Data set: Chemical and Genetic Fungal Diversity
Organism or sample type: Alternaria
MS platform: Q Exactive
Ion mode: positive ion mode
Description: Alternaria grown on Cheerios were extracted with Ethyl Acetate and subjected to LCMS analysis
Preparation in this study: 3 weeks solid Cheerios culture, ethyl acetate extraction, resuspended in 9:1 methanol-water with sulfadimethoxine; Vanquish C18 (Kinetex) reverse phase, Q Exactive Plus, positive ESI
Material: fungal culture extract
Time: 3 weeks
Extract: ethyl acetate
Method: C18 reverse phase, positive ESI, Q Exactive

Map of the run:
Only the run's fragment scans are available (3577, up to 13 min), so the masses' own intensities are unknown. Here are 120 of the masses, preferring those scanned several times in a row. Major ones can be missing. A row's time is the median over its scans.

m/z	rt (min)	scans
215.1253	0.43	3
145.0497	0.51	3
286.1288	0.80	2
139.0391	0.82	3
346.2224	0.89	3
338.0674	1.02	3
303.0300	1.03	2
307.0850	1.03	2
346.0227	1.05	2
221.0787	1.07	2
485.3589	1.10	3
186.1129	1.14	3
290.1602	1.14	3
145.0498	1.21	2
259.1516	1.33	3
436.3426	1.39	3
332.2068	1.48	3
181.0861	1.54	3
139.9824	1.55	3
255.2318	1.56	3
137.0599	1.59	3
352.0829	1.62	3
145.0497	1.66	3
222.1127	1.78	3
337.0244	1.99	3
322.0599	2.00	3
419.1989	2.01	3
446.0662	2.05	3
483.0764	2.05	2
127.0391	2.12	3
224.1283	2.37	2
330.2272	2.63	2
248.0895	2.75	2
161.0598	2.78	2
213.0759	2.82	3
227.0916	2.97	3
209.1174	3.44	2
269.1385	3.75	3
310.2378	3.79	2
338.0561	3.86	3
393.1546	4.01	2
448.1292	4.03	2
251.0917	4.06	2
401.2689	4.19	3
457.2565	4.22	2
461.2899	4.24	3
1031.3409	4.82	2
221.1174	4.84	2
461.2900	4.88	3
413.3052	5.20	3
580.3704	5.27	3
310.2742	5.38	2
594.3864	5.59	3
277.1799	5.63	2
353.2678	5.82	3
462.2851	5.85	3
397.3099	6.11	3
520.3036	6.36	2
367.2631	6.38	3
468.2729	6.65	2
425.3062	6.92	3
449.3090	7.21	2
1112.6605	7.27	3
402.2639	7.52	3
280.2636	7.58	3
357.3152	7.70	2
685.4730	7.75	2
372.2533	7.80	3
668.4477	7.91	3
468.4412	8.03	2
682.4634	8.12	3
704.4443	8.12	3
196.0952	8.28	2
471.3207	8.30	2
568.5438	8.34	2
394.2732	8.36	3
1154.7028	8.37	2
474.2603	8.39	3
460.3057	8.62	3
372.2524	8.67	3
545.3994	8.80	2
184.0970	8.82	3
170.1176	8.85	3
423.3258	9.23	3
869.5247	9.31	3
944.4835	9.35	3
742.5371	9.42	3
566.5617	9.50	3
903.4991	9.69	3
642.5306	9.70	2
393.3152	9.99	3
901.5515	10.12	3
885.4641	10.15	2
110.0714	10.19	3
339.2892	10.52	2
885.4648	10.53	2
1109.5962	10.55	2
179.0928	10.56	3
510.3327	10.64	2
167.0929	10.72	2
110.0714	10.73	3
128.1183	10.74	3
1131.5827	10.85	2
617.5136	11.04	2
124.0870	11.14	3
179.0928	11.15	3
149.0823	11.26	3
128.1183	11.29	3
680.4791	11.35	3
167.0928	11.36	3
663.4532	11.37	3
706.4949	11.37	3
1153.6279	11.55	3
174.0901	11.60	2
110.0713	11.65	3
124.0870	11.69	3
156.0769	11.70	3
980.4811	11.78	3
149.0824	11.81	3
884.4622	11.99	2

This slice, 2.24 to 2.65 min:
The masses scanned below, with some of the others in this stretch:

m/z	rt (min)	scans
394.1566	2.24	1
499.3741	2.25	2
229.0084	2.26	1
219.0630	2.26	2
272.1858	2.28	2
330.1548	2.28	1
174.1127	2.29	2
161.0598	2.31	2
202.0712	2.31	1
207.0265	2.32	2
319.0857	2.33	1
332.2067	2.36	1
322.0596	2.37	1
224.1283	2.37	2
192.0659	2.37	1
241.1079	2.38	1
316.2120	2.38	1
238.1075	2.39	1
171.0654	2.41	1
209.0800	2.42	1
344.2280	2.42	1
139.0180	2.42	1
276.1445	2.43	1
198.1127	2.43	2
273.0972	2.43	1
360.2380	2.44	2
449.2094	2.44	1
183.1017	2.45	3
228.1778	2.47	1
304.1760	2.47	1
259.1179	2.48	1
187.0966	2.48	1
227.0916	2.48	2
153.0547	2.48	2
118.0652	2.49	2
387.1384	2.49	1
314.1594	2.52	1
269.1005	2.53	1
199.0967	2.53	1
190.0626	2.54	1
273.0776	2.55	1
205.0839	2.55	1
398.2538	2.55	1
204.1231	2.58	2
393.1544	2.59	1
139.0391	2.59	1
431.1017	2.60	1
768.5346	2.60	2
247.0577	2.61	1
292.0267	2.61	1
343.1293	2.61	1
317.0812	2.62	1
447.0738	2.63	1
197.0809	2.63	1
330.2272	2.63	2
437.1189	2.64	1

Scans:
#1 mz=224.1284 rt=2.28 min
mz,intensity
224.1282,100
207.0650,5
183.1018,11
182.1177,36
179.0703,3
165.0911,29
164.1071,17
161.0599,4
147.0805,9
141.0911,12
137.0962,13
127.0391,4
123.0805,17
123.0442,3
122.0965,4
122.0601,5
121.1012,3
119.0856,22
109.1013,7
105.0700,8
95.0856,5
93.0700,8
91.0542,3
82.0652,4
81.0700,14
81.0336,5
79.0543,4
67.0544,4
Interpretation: Ion formula C12H18NO3+; adduct and structure open.
Peak formulas, by exact mass:
m/z 67.0544 C5H7+ (loss of C7H11NO3)
m/z 79.0543 C6H7+ (loss of C6H11NO3)
m/z 81.0336 C5H5O+ (loss of C7H13NO2)
m/z 81.0700 C6H9+ (loss of C6H9NO3)
m/z 82.0652 C5H8N+ (loss of C7H10O3)
m/z 91.0542 C7H7+ (loss of C5H11NO3)
m/z 93.0700 C7H9+ (loss of C5H9NO3)
m/z 95.0856 C7H11+ (loss of C5H7NO3)
m/z 105.0700 C8H9+ (loss of C4H9NO3)
m/z 109.1013 C8H13+ (loss of C4H5NO3)
m/z 119.0856 C9H11+ (loss of C3H7NO3)
m/z 121.1012 C9H13+ (loss of C3H5NO3)
m/z 122.0601 C7H8NO+ (loss of C5H10O2)
m/z 122.0965 C8H12N+ (loss of C4H6O3)
m/z 123.0442 C7H7O2+ (loss of C5H11NO)
m/z 123.0805 C8H11O+ (loss of C4H7NO2)
m/z 127.0391 C6H7O3+ (loss of C6H11N)
m/z 137.0962 C9H13O+ (loss of C3H5NO2)
m/z 141.0911 C8H13O2+ (loss of C4H5NO)
m/z 147.0805 C10H11O+ (loss of C2H7NO2)
m/z 161.0599 C10H9O2+
m/z 164.1071 C10H14NO+ (loss of C2H4O2)
m/z 165.0911 C10H13O2+ (loss of C2H5NO)
m/z 179.0703 C10H11O3+ (loss of C2H7N)
m/z 182.1177 C10H16NO2+ (loss of C2H2O)
m/z 183.1018 C10H15O3+ (loss of C2H3N)
m/z 224.1282 C12H18NO3+ (precursor)

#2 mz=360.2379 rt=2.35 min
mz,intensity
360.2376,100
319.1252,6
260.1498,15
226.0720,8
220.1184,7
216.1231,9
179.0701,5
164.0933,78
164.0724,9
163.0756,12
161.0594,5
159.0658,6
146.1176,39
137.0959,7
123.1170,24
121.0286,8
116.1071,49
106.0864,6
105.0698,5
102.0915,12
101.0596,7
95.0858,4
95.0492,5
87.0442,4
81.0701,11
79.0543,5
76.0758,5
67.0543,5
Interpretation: Likely formula C18H33NO6 ([M+H]+, ion C18H34NO6+). A better scan would help confirm this.
Peak formulas, by exact mass:
m/z 67.0543 C5H7+
m/z 76.0758 C3H10NO+
m/z 79.0543 C6H7+
m/z 81.0701 C6H9+
m/z 87.0442 C4H7O2+
m/z 95.0492 C6H7O+
m/z 95.0858 C7H11+
m/z 101.0596 C5H9O2+
m/z 102.0915 C5H12NO+
m/z 105.0698 C8H9+
m/z 106.0864 C4H12NO2+
m/z 116.1071 C6H14NO+
m/z 121.0286 C7H5O2+
m/z 123.1170 C9H15+
m/z 137.0959 C9H13O+
m/z 146.1176 C7H16NO2+
m/z 159.0658 C7H11O4+
m/z 161.0594 C10H9O2+
m/z 163.0756 C10H11O2+
m/z 179.0701 C10H11O3+
m/z 216.1231 C10H18NO4+ (loss of C8H16O2)
m/z 220.1184 C9H18NO5+ (loss of C9H16O)
m/z 260.1498 C12H22NO5+ (loss of C6H12O)
m/z 360.2376 C18H34NO6+ (precursor)

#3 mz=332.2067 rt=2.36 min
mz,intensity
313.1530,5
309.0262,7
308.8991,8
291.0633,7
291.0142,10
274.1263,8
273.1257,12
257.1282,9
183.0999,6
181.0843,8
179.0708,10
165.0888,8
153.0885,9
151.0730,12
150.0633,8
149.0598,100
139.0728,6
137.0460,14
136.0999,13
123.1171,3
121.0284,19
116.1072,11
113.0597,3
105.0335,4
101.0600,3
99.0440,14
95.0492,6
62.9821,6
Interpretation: Best ion formula, uncertain: C16H30NO6+. A better scan would help confirm this.
Peak formulas, by exact mass:
m/z 95.0492 C6H7O+
m/z 99.0440 C5H7O2+
m/z 116.1072 C6H14NO+
m/z 121.0284 C7H5O2+
m/z 149.0598 C9H9O2+
m/z 179.0708 C10H11O3+

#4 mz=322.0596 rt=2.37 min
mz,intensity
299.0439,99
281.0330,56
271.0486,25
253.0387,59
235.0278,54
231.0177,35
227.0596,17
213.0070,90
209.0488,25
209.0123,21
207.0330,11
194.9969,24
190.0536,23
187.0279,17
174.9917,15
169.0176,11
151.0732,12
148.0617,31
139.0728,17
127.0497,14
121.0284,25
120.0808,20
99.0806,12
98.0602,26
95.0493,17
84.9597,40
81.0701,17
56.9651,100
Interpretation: Reads as calcium adduct ion (CaC13H16NO6+).

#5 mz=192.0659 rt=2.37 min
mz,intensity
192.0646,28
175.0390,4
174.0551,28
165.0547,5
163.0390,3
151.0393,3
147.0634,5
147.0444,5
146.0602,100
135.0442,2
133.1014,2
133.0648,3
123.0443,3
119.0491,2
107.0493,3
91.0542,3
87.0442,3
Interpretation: Likely (2-oxo-2,3-dihydro-1H-indol-3-yl)acetic acid, O=C(O)CC1C(O)=Nc2ccccc21 (C10H9NO3, [M+H]+).
Possible structures for C10H9NO3 [M+H]+ (probability):
(2-oxo-2,3-dihydro-1H-indol-3-yl)acetic acid, O=C(O)CC1C(O)=Nc2ccccc21, p=0.74
4-hydroxy-1,2-dihydroquinoline-2-carboxylic acid, O=C(O)C1C=C(O)c2ccccc2N1, p=0.03
not listed, p=0.23
Peak formulas, by exact mass:
m/z 146.0602 C9H8NO+ (loss of CH2O2)
m/z 147.0444 C9H7O2+ (loss of CH3NO)
m/z 165.0547 C9H9O3+ (loss of HCN)
m/z 174.0551 C10H8NO2+ (loss of H2O)
m/z 192.0646 C10H10NO3+ (precursor)

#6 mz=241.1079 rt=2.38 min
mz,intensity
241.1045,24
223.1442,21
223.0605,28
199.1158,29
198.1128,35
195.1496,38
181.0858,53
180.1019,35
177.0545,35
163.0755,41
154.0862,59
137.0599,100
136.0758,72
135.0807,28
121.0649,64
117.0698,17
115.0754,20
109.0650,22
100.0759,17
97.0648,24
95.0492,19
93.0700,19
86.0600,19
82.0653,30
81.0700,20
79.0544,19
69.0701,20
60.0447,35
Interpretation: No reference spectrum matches. Formula: undetermined. Precursor loses C2H4O2 to 181.0858, C5H8O4 to 109.0650, C6H10O4 to 95.0492, C6H10O5 to 79.0544. Fragments with one fitting formula: 137.0599 C8H9O2+, 136.0758 C8H10NO+, 135.0807 C9H11O+, 121.0649 C8H9O+, 117.0698 C9H9+, 115.0754 C6H11O2+, 109.0650 C7H9O+, 100.0759 C5H10NO+, 97.0648 C6H9O+, 95.0492 C6H7O+, 93.0700 C7H9+, 86.0600 C4H8NO+, 82.0653 C5H8N+, 81.0700 C6H9+, 79.0544 C6H7+, 69.0701 C5H9+, 60.0447 C2H6NO+.

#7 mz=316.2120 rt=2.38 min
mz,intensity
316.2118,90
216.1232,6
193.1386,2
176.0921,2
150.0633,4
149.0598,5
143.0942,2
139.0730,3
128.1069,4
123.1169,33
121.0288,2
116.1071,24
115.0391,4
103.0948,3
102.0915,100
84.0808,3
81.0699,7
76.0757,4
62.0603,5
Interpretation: [M+H]+ of C16H29NO5; a weak lead is COC(=O)CCC(=O)OCCN1C(C)(C)CC(O)CC1(C)C or something close to it.
Possible structures for C16H29NO5 [M+H]+ (probability):
COC(=O)CCC(=O)OCCN1C(C)(C)CC(O)CC1(C)C, p=0.21
C=C(CC(=O)OC)OOCCN1C(C)(C)CC(O)CC1(C)C, p=0.06
COC(=O)CCC(=O)OCCN1C(C)(C)CCC(O)C1(C)C, p=0.05
COC(=O)CCC(=O)OC1CC(C)(C)N(CCO)C(C)(C)C1 (in silico), p=0.03
not listed, p=0.65
Peak formulas, by exact mass:
m/z 62.0603 C2H8NO+
m/z 81.0699 C6H9+
m/z 102.0915 C5H12NO+
m/z 115.0391 C5H7O3+
m/z 116.1071 C6H14NO+
m/z 123.1169 C9H15+ (loss of C7H15NO5)
m/z 149.0598 C9H9O2+
m/z 216.1232 C10H18NO4+ (loss of C6H12O)
m/z 316.2118 C16H30NO5+ (precursor)

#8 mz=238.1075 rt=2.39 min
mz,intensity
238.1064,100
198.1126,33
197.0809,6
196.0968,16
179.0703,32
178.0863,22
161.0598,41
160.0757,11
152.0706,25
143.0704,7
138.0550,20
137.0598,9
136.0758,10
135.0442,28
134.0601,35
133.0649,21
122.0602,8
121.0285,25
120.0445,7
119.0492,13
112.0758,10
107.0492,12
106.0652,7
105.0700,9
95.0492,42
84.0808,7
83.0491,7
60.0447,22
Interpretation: Ion formula C12H16NO4+; adduct and structure open.
Peak formulas, by exact mass:
m/z 60.0447 C2H6NO+ (loss of C10H10O3)
m/z 83.0491 C5H7O+ (loss of C7H9NO3)
m/z 84.0808 C5H10N+ (loss of C7H6O4)
m/z 95.0492 C6H7O+ (loss of C6H9NO3)
m/z 105.0700 C8H9+ (loss of C4H7NO4)
m/z 106.0652 C7H8N+ (loss of C5H8O4)
m/z 107.0492 C7H7O+ (loss of C5H9NO3)
m/z 112.0758 C6H10NO+ (loss of C6H6O3)
m/z 119.0492 C8H7O+ (loss of C4H9NO3)
m/z 120.0445 C7H6NO+ (loss of C5H10O3)
m/z 121.0285 C7H5O2+ (loss of C5H11NO2)
m/z 122.0602 C7H8NO+ (loss of C5H8O3)
m/z 133.0649 C9H9O+ (loss of C3H7NO3)
m/z 134.0601 C8H8NO+ (loss of C4H8O3)
m/z 135.0442 C8H7O2+ (loss of C4H9NO2)
m/z 136.0758 C8H10NO+ (loss of C4H6O3)
m/z 137.0598 C8H9O2+ (loss of C4H7NO2)
m/z 138.0550 C7H8NO2+ (loss of C5H8O2)
m/z 143.0704 C7H11O3+ (loss of C5H5NO)
m/z 152.0706 C8H10NO2+ (loss of C4H6O2)
m/z 160.0757 C10H10NO+ (loss of C2H6O3)
m/z 161.0598 C10H9O2+ (loss of C2H7NO2)
m/z 178.0863 C10H12NO2+ (loss of C2H4O2)
m/z 179.0703 C10H11O3+ (loss of C2H5NO)
m/z 196.0968 C10H14NO3+ (loss of C2H2O)
m/z 197.0809 C10H13O4+ (loss of C2H3N)
m/z 238.1064 C12H16NO4+ (precursor)

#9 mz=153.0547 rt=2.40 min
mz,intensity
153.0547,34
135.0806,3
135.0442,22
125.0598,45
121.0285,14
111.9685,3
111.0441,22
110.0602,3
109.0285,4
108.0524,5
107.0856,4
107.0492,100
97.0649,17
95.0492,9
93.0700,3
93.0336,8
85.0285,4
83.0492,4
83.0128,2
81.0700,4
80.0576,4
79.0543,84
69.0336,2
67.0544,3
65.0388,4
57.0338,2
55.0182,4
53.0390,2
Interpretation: Ion formula C8H9O3+; adduct and structure open.
Peak formulas, by exact mass:
m/z 55.0182 C3H3O+ (loss of C5H6O2)
m/z 79.0543 C6H7+ (loss of C2H2O3)
m/z 81.0700 C6H9+ (loss of C2O3)
m/z 93.0336 C6H5O+ (loss of C2H4O2)
m/z 95.0492 C6H7O+ (loss of C2H2O2)
m/z 97.0649 C6H9O+ (loss of C2O2)
m/z 107.0492 C7H7O+ (loss of CH2O2)
m/z 111.0441 C6H7O2+ (loss of C2H2O)
m/z 121.0285 C7H5O2+ (loss of CH4O)
m/z 125.0598 C7H9O2+ (loss of CO)
m/z 135.0442 C8H7O2+ (loss of H2O)
m/z 153.0547 C8H9O3+ (precursor)

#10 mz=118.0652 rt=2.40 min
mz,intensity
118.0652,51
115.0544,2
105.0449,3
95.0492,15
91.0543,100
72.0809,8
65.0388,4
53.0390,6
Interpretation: Ion formula C8H8N+; adduct and structure open.
Peak formulas, by exact mass:
m/z 53.0390 C4H5+ (loss of C4H3N)
m/z 91.0543 C7H7+ (loss of HCN)
m/z 118.0652 C8H8N+ (precursor)

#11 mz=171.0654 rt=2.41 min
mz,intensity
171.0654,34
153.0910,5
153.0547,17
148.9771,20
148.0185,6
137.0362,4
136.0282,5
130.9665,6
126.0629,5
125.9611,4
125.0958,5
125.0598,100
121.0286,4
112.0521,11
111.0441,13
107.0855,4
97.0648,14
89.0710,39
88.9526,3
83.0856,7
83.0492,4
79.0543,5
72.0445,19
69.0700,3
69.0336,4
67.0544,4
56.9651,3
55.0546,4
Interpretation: Likely formula C8H10O4 ([M+H]+, ion C8H11O4+).
Possible structures for C8H10O4 [M+H]+ (probability):
Penicillic acid, C=C(C)C(=O)C(=CC(=O)O)OC, p=0.15
5-hydroxy-4-methoxy-5-prop-1-en-2-ylfuran-2-one, C=C(C)C1(O)OC(=O)C=C1OC, p=0.06
not listed, p=0.79
Peak formulas, by exact mass:
m/z 55.0546 C4H7+ (loss of C4H4O4)
m/z 79.0543 C6H7+ (loss of C2H4O4)
m/z 83.0856 C6H11+ (loss of C2O4)
m/z 97.0648 C6H9O+ (loss of C2H2O3)
m/z 111.0441 C6H7O2+ (loss of C2H4O2)
m/z 121.0286 C7H5O2+
m/z 125.0598 C7H9O2+ (loss of CH2O2)
m/z 153.0547 C8H9O3+ (loss of H2O)
m/z 171.0654 C8H11O4+ (precursor)

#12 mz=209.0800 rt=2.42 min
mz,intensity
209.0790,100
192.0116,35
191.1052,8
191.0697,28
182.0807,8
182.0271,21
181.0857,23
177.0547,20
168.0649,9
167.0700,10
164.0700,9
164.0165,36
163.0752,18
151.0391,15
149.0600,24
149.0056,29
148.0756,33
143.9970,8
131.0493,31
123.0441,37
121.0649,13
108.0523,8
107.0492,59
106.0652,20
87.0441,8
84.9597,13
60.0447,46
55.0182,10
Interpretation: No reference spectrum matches. Formula: undetermined. Precursor loses H2O to 191.0697, CO to 181.0857, CH4O to 177.0547, C2H4O2 to 149.0600. Fragments with one fitting formula: 123.0441 C7H7O2+, 121.0649 C8H9O+, 107.0492 C7H7O+, 106.0652 C7H8N+, 87.0441 C4H7O2+, 60.0447 C2H6NO+, 55.0182 C3H3O+.

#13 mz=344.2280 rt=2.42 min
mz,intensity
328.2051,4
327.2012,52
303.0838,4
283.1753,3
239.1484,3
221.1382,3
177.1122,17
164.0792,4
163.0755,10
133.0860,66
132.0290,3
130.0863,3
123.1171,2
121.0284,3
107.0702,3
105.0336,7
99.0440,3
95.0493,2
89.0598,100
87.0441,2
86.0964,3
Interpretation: [M+NH4]+ of C14H30O8: heptaethylene glycol, OCCOCCOCCOCCOCCOCCOCCO. Likely class: Organooxygen compounds.
Possible structures for C14H30O8 [M+NH4]+ (probability):
heptaethylene glycol, OCCOCCOCCOCCOCCOCCOCCO, p=0.94
not listed, p=0.06
Peak formulas, by exact mass:
m/z 89.0598 C4H9O2+
m/z 105.0336 C7H5O+
m/z 133.0860 C6H13O3+
m/z 163.0755 C10H11O2+
m/z 177.1122 C8H17O4+
m/z 327.2012 C14H31O8+ (loss of NH3)

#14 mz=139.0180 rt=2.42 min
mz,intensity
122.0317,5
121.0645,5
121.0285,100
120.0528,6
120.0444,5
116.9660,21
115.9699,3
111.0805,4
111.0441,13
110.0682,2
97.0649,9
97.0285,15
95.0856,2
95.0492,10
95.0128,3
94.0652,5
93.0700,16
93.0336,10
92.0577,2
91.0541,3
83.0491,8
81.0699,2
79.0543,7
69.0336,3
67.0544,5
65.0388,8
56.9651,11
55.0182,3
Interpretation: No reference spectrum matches. Formula: undetermined. Fragments with one fitting formula: 65.0388 C5H5+.

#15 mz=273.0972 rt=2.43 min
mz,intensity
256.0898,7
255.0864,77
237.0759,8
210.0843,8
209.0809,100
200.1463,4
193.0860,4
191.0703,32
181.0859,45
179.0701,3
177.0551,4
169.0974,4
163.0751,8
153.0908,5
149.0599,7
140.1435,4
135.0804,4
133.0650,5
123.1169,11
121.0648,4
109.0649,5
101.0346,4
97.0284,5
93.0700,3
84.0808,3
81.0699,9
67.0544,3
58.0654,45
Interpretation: Likely formula C12H16O7 ([M+H]+, ion C12H17O7+).
Peak formulas, by exact mass:
m/z 81.0699 C6H9+ (loss of C6H8O7)
m/z 97.0284 C5H5O2+ (loss of C7H12O5)
m/z 109.0649 C7H9O+ (loss of C5H8O6)
m/z 121.0648 C8H9O+ (loss of C4H8O6)
m/z 123.1169 C9H15+ (loss of C3H2O7)
m/z 133.0650 C9H9O+ (loss of C3H8O6)
m/z 149.0599 C9H9O2+ (loss of C3H8O5)
m/z 153.0908 C9H13O2+ (loss of C3H4O5)
m/z 163.0751 C10H11O2+ (loss of C2H6O5)
m/z 181.0859 C10H13O3+ (loss of C2H4O4)
m/z 191.0703 C11H11O3+
m/z 193.0860 C11H13O3+ (loss of CH4O4)
m/z 209.0809 C11H13O4+ (loss of CH2O2 + H2O)
m/z 237.0759 C12H13O5+ (loss of 2 H2O)
m/z 255.0864 C12H15O6+ (loss of H2O)

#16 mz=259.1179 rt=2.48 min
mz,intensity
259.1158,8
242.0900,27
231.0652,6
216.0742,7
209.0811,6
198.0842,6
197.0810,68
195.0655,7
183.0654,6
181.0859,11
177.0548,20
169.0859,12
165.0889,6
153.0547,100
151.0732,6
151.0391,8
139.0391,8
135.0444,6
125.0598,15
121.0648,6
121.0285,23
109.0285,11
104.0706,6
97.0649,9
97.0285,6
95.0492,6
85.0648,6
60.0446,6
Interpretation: Likely formula C12H18O6 ([M+H]+, ion C12H19O6+).
Possible structures for C12H18O6 [M+H]+ (probability):
COC(=O)C1=COC(C)C2C1C(O)C(O)C2(C)O, p=0.08
COC(=O)C1=COC(O)C2C(C)OC(OC)CC12 (in silico), p=0.06
Murranolide A, COC(CC1(OC)C=CC(=O)O1)C1OC1C(C)O, p=0.04
not listed, p=0.82
Peak formulas, by exact mass:
m/z 85.0648 C5H9O+ (loss of C7H10O5)
m/z 95.0492 C6H7O+ (loss of C6H12O5)
m/z 97.0285 C5H5O2+ (loss of C7H14O4)
m/z 97.0649 C6H9O+ (loss of C6H10O5)
m/z 109.0285 C6H5O2+ (loss of C6H14O4)
m/z 121.0285 C7H5O2+
m/z 121.0648 C8H9O+ (loss of C4H10O5)
m/z 125.0598 C7H9O2+ (loss of C5H10O4)
m/z 135.0444 C8H7O2+
m/z 139.0391 C7H7O3+ (loss of C5H12O3)
m/z 153.0547 C8H9O3+ (loss of C4H10O3)
m/z 169.0859 C9H13O3+ (loss of C3H6O3)
m/z 177.0548 C10H9O3+
m/z 181.0859 C10H13O3+ (loss of C2H6O3)
m/z 183.0654 C9H11O4+ (loss of C3H8O2)
m/z 195.0655 C10H11O4+
m/z 197.0810 C10H13O4+ (loss of C2H6O2)
m/z 209.0811 C11H13O4+
m/z 259.1158 C12H19O6+ (precursor)

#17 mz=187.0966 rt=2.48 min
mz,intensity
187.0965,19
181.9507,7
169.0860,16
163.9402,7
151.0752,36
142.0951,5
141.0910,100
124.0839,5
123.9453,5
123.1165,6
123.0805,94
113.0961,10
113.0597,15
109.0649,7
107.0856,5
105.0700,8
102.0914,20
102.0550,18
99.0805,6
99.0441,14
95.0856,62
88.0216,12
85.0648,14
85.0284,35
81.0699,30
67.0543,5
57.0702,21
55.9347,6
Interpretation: Ion formula C9H15O4+; adduct and structure open.
Peak formulas, by exact mass:
m/z 57.0702 C4H9+ (loss of C5H6O4)
m/z 67.0543 C5H7+ (loss of C4H8O4)
m/z 81.0699 C6H9+ (loss of C3H6O4)
m/z 85.0284 C4H5O2+ (loss of C5H10O2)
m/z 85.0648 C5H9O+ (loss of C4H6O3)
m/z 95.0856 C7H11+ (loss of C2H4O4)
m/z 99.0441 C5H7O2+ (loss of C4H8O2)
m/z 99.0805 C6H11O+ (loss of C3H4O3)
m/z 105.0700 C8H9+
m/z 107.0856 C8H11+ (loss of CH4O4)
m/z 109.0649 C7H9O+ (loss of C2H6O3)
m/z 113.0597 C6H9O2+ (loss of C3H6O2)
m/z 113.0961 C7H13O+ (loss of C2H2O3)
m/z 123.0805 C8H11O+ (loss of CH2O2 + H2O)
m/z 141.0910 C8H13O2+ (loss of CH2O2)
m/z 151.0752 C9H11O2+ (loss of 2 H2O)
m/z 169.0860 C9H13O3+ (loss of H2O)
m/z 187.0965 C9H15O4+ (precursor)

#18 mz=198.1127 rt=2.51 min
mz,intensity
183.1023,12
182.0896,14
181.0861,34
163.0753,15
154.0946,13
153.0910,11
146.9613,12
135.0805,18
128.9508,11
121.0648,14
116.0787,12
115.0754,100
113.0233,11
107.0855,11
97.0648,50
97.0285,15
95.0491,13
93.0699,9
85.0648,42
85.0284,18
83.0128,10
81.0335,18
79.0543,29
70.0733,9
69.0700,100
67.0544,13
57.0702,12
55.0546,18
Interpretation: Ion formula C10H16NO3+; adduct and structure open.
Peak formulas, by exact mass:
m/z 55.0546 C4H7+ (loss of C6H9NO3)
m/z 57.0702 C4H9+ (loss of C6H7NO3)
m/z 67.0544 C5H7+ (loss of C5H9NO3)
m/z 69.0700 C5H9+ (loss of C5H7NO3)
m/z 79.0543 C6H7+ (loss of C4H9NO3)
m/z 81.0335 C5H5O+ (loss of C5H11NO2)
m/z 83.0128 C4H3O2+ (loss of C6H13NO)
m/z 85.0284 C4H5O2+ (loss of C6H11NO)
m/z 85.0648 C5H9O+ (loss of C5H7NO2)
m/z 93.0699 C7H9+ (loss of C3H7NO3)
m/z 95.0491 C6H7O+ (loss of C4H9NO2)
m/z 97.0285 C5H5O2+ (loss of C5H11NO)
m/z 97.0648 C6H9O+ (loss of C4H7NO2)
m/z 107.0855 C8H11+ (loss of C2H5NO3)
m/z 113.0233 C5H5O3+ (loss of C5H11N)
m/z 115.0754 C6H11O2+ (loss of C4H5NO)
m/z 121.0648 C8H9O+ (loss of C2H7NO2)
m/z 135.0805 C9H11O+ (loss of CH5NO2)
m/z 153.0910 C9H13O2+ (loss of CH3NO)
m/z 163.0753 C10H11O2+ (loss of H2O + NH3)
m/z 181.0861 C10H13O3+ (loss of NH3)

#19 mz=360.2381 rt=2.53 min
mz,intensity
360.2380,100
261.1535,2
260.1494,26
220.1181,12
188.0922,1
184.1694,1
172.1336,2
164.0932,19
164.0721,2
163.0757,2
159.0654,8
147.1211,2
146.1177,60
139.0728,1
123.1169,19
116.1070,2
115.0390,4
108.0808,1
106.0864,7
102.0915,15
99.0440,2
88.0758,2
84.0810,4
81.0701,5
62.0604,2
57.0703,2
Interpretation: Likely formula C18H33NO6 ([M+H]+, ion C18H34NO6+).
Possible structures for C18H33NO6 [M+H]+ (probability):
COC(=O)CCC(=O)OCCOCCN1C(C)(C)CC(O)CC1(C)C (in silico), p=0.13
COC(=O)CCC(=O)OC1CC(C)(C)N(OCC(C)(C)O)C(C)(C)C1, p=0.07
not listed, p=0.80
Peak formulas, by exact mass:
m/z 81.0701 C6H9+
m/z 84.0810 C5H10N+
m/z 99.0440 C5H7O2+
m/z 102.0915 C5H12NO+
m/z 106.0864 C4H12NO2+
m/z 115.0390 C5H7O3+
m/z 123.1169 C9H15+
m/z 146.1177 C7H16NO2+
m/z 159.0654 C7H11O4+
m/z 220.1181 C9H18NO5+ (loss of C9H16O)
m/z 260.1494 C12H22NO5+ (loss of C6H12O)
m/z 360.2380 C18H34NO6+ (precursor)

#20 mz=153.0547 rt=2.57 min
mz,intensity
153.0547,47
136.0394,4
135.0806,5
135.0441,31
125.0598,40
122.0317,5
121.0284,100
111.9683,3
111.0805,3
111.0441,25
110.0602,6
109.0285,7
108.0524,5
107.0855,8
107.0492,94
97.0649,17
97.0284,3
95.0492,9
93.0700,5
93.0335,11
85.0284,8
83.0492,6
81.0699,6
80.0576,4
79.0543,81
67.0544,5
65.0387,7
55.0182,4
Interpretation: Ion formula C8H9O3+; adduct and structure open.
Peak formulas, by exact mass:
m/z 65.0387 C5H5+ (loss of C3H4O3)
m/z 67.0544 C5H7+ (loss of C3H2O3)
m/z 79.0543 C6H7+ (loss of C2H2O3)
m/z 81.0699 C6H9+ (loss of C2O3)
m/z 83.0492 C5H7O+ (loss of C3H2O2)
m/z 85.0284 C4H5O2+ (loss of C4H4O)
m/z 93.0335 C6H5O+ (loss of C2H4O2)
m/z 95.0492 C6H7O+ (loss of C2H2O2)
m/z 97.0649 C6H9O+ (loss of C2O2)
m/z 107.0492 C7H7O+ (loss of CH2O2)
m/z 109.0285 C6H5O2+ (loss of C2H4O)
m/z 111.0441 C6H7O2+ (loss of C2H2O)
m/z 121.0284 C7H5O2+ (loss of CH4O)
m/z 125.0598 C7H9O2+ (loss of CO)
m/z 135.0441 C8H7O2+ (loss of H2O)
m/z 153.0547 C8H9O3+ (precursor)

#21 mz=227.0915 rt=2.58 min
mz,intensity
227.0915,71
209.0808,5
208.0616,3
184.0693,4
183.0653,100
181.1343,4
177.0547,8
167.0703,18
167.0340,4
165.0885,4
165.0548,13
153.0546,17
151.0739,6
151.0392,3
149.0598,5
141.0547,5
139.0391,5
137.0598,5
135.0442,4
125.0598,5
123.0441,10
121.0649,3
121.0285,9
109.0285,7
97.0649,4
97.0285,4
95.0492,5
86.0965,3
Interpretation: Likely formula C11H14O5 ([M+H]+, ion C11H15O5+).
Possible structures for C11H14O5 [M+H]+ (probability):
pyrenocine B, COc1cc(=O)oc(C)c1C(=O)CC(C)O, p=0.11
Sarracenin, COC(=O)C1=COC2OC3CC1C2C(C)O3, p=0.07
Isochlamydosporol, COc1cc(=O)oc2c1C(O)OC(C)C2C, p=0.04
pyrenocine S, COc1cc(=O)oc2c1COC(C)C2(C)O, p=0.03
not listed, p=0.75
Peak formulas, by exact mass:
m/z 95.0492 C6H7O+ (loss of C5H8O4)
m/z 109.0285 C6H5O2+ (loss of C5H10O3)
m/z 121.0285 C7H5O2+ (loss of C4H10O3)
m/z 123.0441 C7H7O2+ (loss of C4H8O3)
m/z 125.0598 C7H9O2+ (loss of C4H6O3)
m/z 137.0598 C8H9O2+ (loss of C3H6O3)
m/z 139.0391 C7H7O3+ (loss of C4H8O2)
m/z 141.0547 C7H9O3+ (loss of C4H6O2)
m/z 149.0598 C9H9O2+ (loss of C2H6O3)
m/z 153.0546 C8H9O3+ (loss of C3H6O2)
m/z 165.0548 C9H9O3+ (loss of C2H6O2)
m/z 167.0703 C9H11O3+ (loss of C2H4O2)
m/z 177.0547 C10H9O3+
m/z 183.0653 C9H11O4+ (loss of C2H4O)
m/z 209.0808 C11H13O4+ (loss of H2O)
m/z 227.0915 C11H15O5+ (precursor)

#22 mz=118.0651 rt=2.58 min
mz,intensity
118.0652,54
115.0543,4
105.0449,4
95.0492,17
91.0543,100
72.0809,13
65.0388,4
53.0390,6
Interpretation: Ion formula C8H8N+; adduct and structure open.
Peak formulas, by exact mass:
m/z 53.0390 C4H5+ (loss of C4H3N)
m/z 91.0543 C7H7+ (loss of HCN)
m/z 118.0652 C8H8N+ (precursor)

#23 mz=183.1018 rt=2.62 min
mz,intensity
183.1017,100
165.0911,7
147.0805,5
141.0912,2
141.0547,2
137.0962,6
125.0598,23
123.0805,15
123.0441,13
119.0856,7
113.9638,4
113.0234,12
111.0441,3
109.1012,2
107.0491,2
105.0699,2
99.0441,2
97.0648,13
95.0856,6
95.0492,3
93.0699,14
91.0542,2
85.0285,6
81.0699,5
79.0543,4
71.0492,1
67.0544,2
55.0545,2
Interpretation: Ion formula C10H15O3+; adduct and structure open.
Peak formulas, by exact mass:
m/z 55.0545 C4H7+ (loss of C6H8O3)
m/z 67.0544 C5H7+ (loss of C5H8O3)
m/z 71.0492 C4H7O+ (loss of C6H8O2)
m/z 79.0543 C6H7+ (loss of C4H8O3)
m/z 81.0699 C6H9+ (loss of C4H6O3)
m/z 85.0285 C4H5O2+ (loss of C6H10O)
m/z 91.0542 C7H7+ (loss of C3H8O3)
m/z 93.0699 C7H9+ (loss of C3H6O3)
m/z 95.0492 C6H7O+ (loss of C4H8O2)
m/z 95.0856 C7H11+ (loss of C3H4O3)
m/z 97.0648 C6H9O+ (loss of C4H6O2)
m/z 99.0441 C5H7O2+ (loss of C5H8O)
m/z 105.0699 C8H9+ (loss of C2H6O3)
m/z 107.0491 C7H7O+ (loss of C3H8O2)
m/z 109.1012 C8H13+ (loss of C2H2O3)
m/z 111.0441 C6H7O2+ (loss of C4H8O)
m/z 113.0234 C5H5O3+ (loss of C5H10)
m/z 119.0856 C9H11+ (loss of CH2O2 + H2O)
m/z 123.0441 C7H7O2+ (loss of C3H8O)
m/z 123.0805 C8H11O+ (loss of C2H4O2)
m/z 125.0598 C7H9O2+ (loss of C3H6O)
m/z 137.0962 C9H13O+ (loss of CH2O2)
m/z 141.0547 C7H9O3+ (loss of C3H6)
m/z 141.0912 C8H13O2+ (loss of C2H2O)
m/z 147.0805 C10H11O+ (loss of 2 H2O)
m/z 165.0911 C10H13O2+ (loss of H2O)
m/z 183.1017 C10H15O3+ (precursor)

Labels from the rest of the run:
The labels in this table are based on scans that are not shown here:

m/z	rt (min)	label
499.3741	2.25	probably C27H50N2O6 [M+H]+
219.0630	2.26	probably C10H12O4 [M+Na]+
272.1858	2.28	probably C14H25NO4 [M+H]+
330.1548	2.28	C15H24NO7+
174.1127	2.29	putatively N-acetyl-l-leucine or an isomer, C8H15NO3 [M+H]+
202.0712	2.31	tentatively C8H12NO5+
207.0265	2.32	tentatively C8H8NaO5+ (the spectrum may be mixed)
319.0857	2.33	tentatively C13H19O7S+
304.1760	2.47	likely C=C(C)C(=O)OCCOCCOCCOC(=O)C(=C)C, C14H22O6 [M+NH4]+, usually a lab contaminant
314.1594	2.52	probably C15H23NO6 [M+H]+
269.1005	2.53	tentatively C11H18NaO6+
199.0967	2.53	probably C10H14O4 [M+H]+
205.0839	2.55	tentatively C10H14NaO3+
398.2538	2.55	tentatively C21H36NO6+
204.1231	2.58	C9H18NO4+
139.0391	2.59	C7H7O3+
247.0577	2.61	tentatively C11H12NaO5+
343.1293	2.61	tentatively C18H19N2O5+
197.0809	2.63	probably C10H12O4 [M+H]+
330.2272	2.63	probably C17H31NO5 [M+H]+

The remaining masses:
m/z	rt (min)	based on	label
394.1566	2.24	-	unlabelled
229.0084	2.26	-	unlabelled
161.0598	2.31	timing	probably [M+H-2H2O]+ of the molecule that gives 219.0630 (C10H12O4)
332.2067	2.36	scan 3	tentatively C16H30NO6+
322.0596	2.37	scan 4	probably a calcium adduct ion
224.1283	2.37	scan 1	C12H18NO3+
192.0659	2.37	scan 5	likely (2-oxo-2,3-dihydro-1H-indol-3-yl)acetic acid, C10H9NO3 [M+H]+
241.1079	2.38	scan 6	unlabelled
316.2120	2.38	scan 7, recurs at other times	tentatively COC(=O)CCC(=O)OCCN1C(C)(C)CC(O)CC1(C)C or an isomer, C16H29NO5 [M+H]+, usually a lab contaminant (perhaps background, or a peak's tail)
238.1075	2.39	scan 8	C12H16NO4+
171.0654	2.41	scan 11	probably C8H10O4 [M+H]+
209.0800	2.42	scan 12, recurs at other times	unlabelled (perhaps background, or a peak's tail)
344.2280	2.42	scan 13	heptaethylene glycol, C14H30O8 [M+NH4]+, usually a lab contaminant
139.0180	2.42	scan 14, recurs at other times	unlabelled (perhaps background, or a peak's tail)
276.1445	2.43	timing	probably [M+NH4]+ of the molecule that gives 259.1179 (C12H18O6)
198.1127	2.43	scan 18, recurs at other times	C10H16NO3+ (perhaps background, or a peak's tail)
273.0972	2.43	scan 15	probably C12H16O7 [M+H]+
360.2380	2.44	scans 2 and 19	probably C18H33NO6 [M+H]+
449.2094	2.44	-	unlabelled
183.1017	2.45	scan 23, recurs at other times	C10H15O3+ (perhaps background, or a peak's tail)
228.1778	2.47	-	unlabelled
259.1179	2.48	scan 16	probably C12H18O6 [M+H]+
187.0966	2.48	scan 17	C9H15O4+
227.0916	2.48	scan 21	probably C11H14O5 [M+H]+
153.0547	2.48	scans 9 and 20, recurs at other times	C8H9O3+ (perhaps background, or a peak's tail)
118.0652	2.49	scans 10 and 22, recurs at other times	C8H8N+ (perhaps background, or a peak's tail)
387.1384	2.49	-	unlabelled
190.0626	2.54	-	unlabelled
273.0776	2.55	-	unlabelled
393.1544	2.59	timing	probably [2M+H]+ of the molecule that gives 197.0809 (C10H12O4)
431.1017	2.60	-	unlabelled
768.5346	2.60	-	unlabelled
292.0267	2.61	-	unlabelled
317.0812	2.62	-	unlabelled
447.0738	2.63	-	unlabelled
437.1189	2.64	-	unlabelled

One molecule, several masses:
- At 2.26 min, 2 masses probably come from one molecule, C10H12O4: 219.0630 [M+Na]+ and 161.0598 [M+H-2H2O]+.
- At 2.48 min, 2 masses probably come from one molecule, C12H18O6: 259.1179 [M+H]+ and 276.1445 [M+NH4]+.
- At 2.63 min, 2 masses probably come from one molecule, C10H12O4: 197.0809 [M+H]+ and 393.1544 [2M+H]+.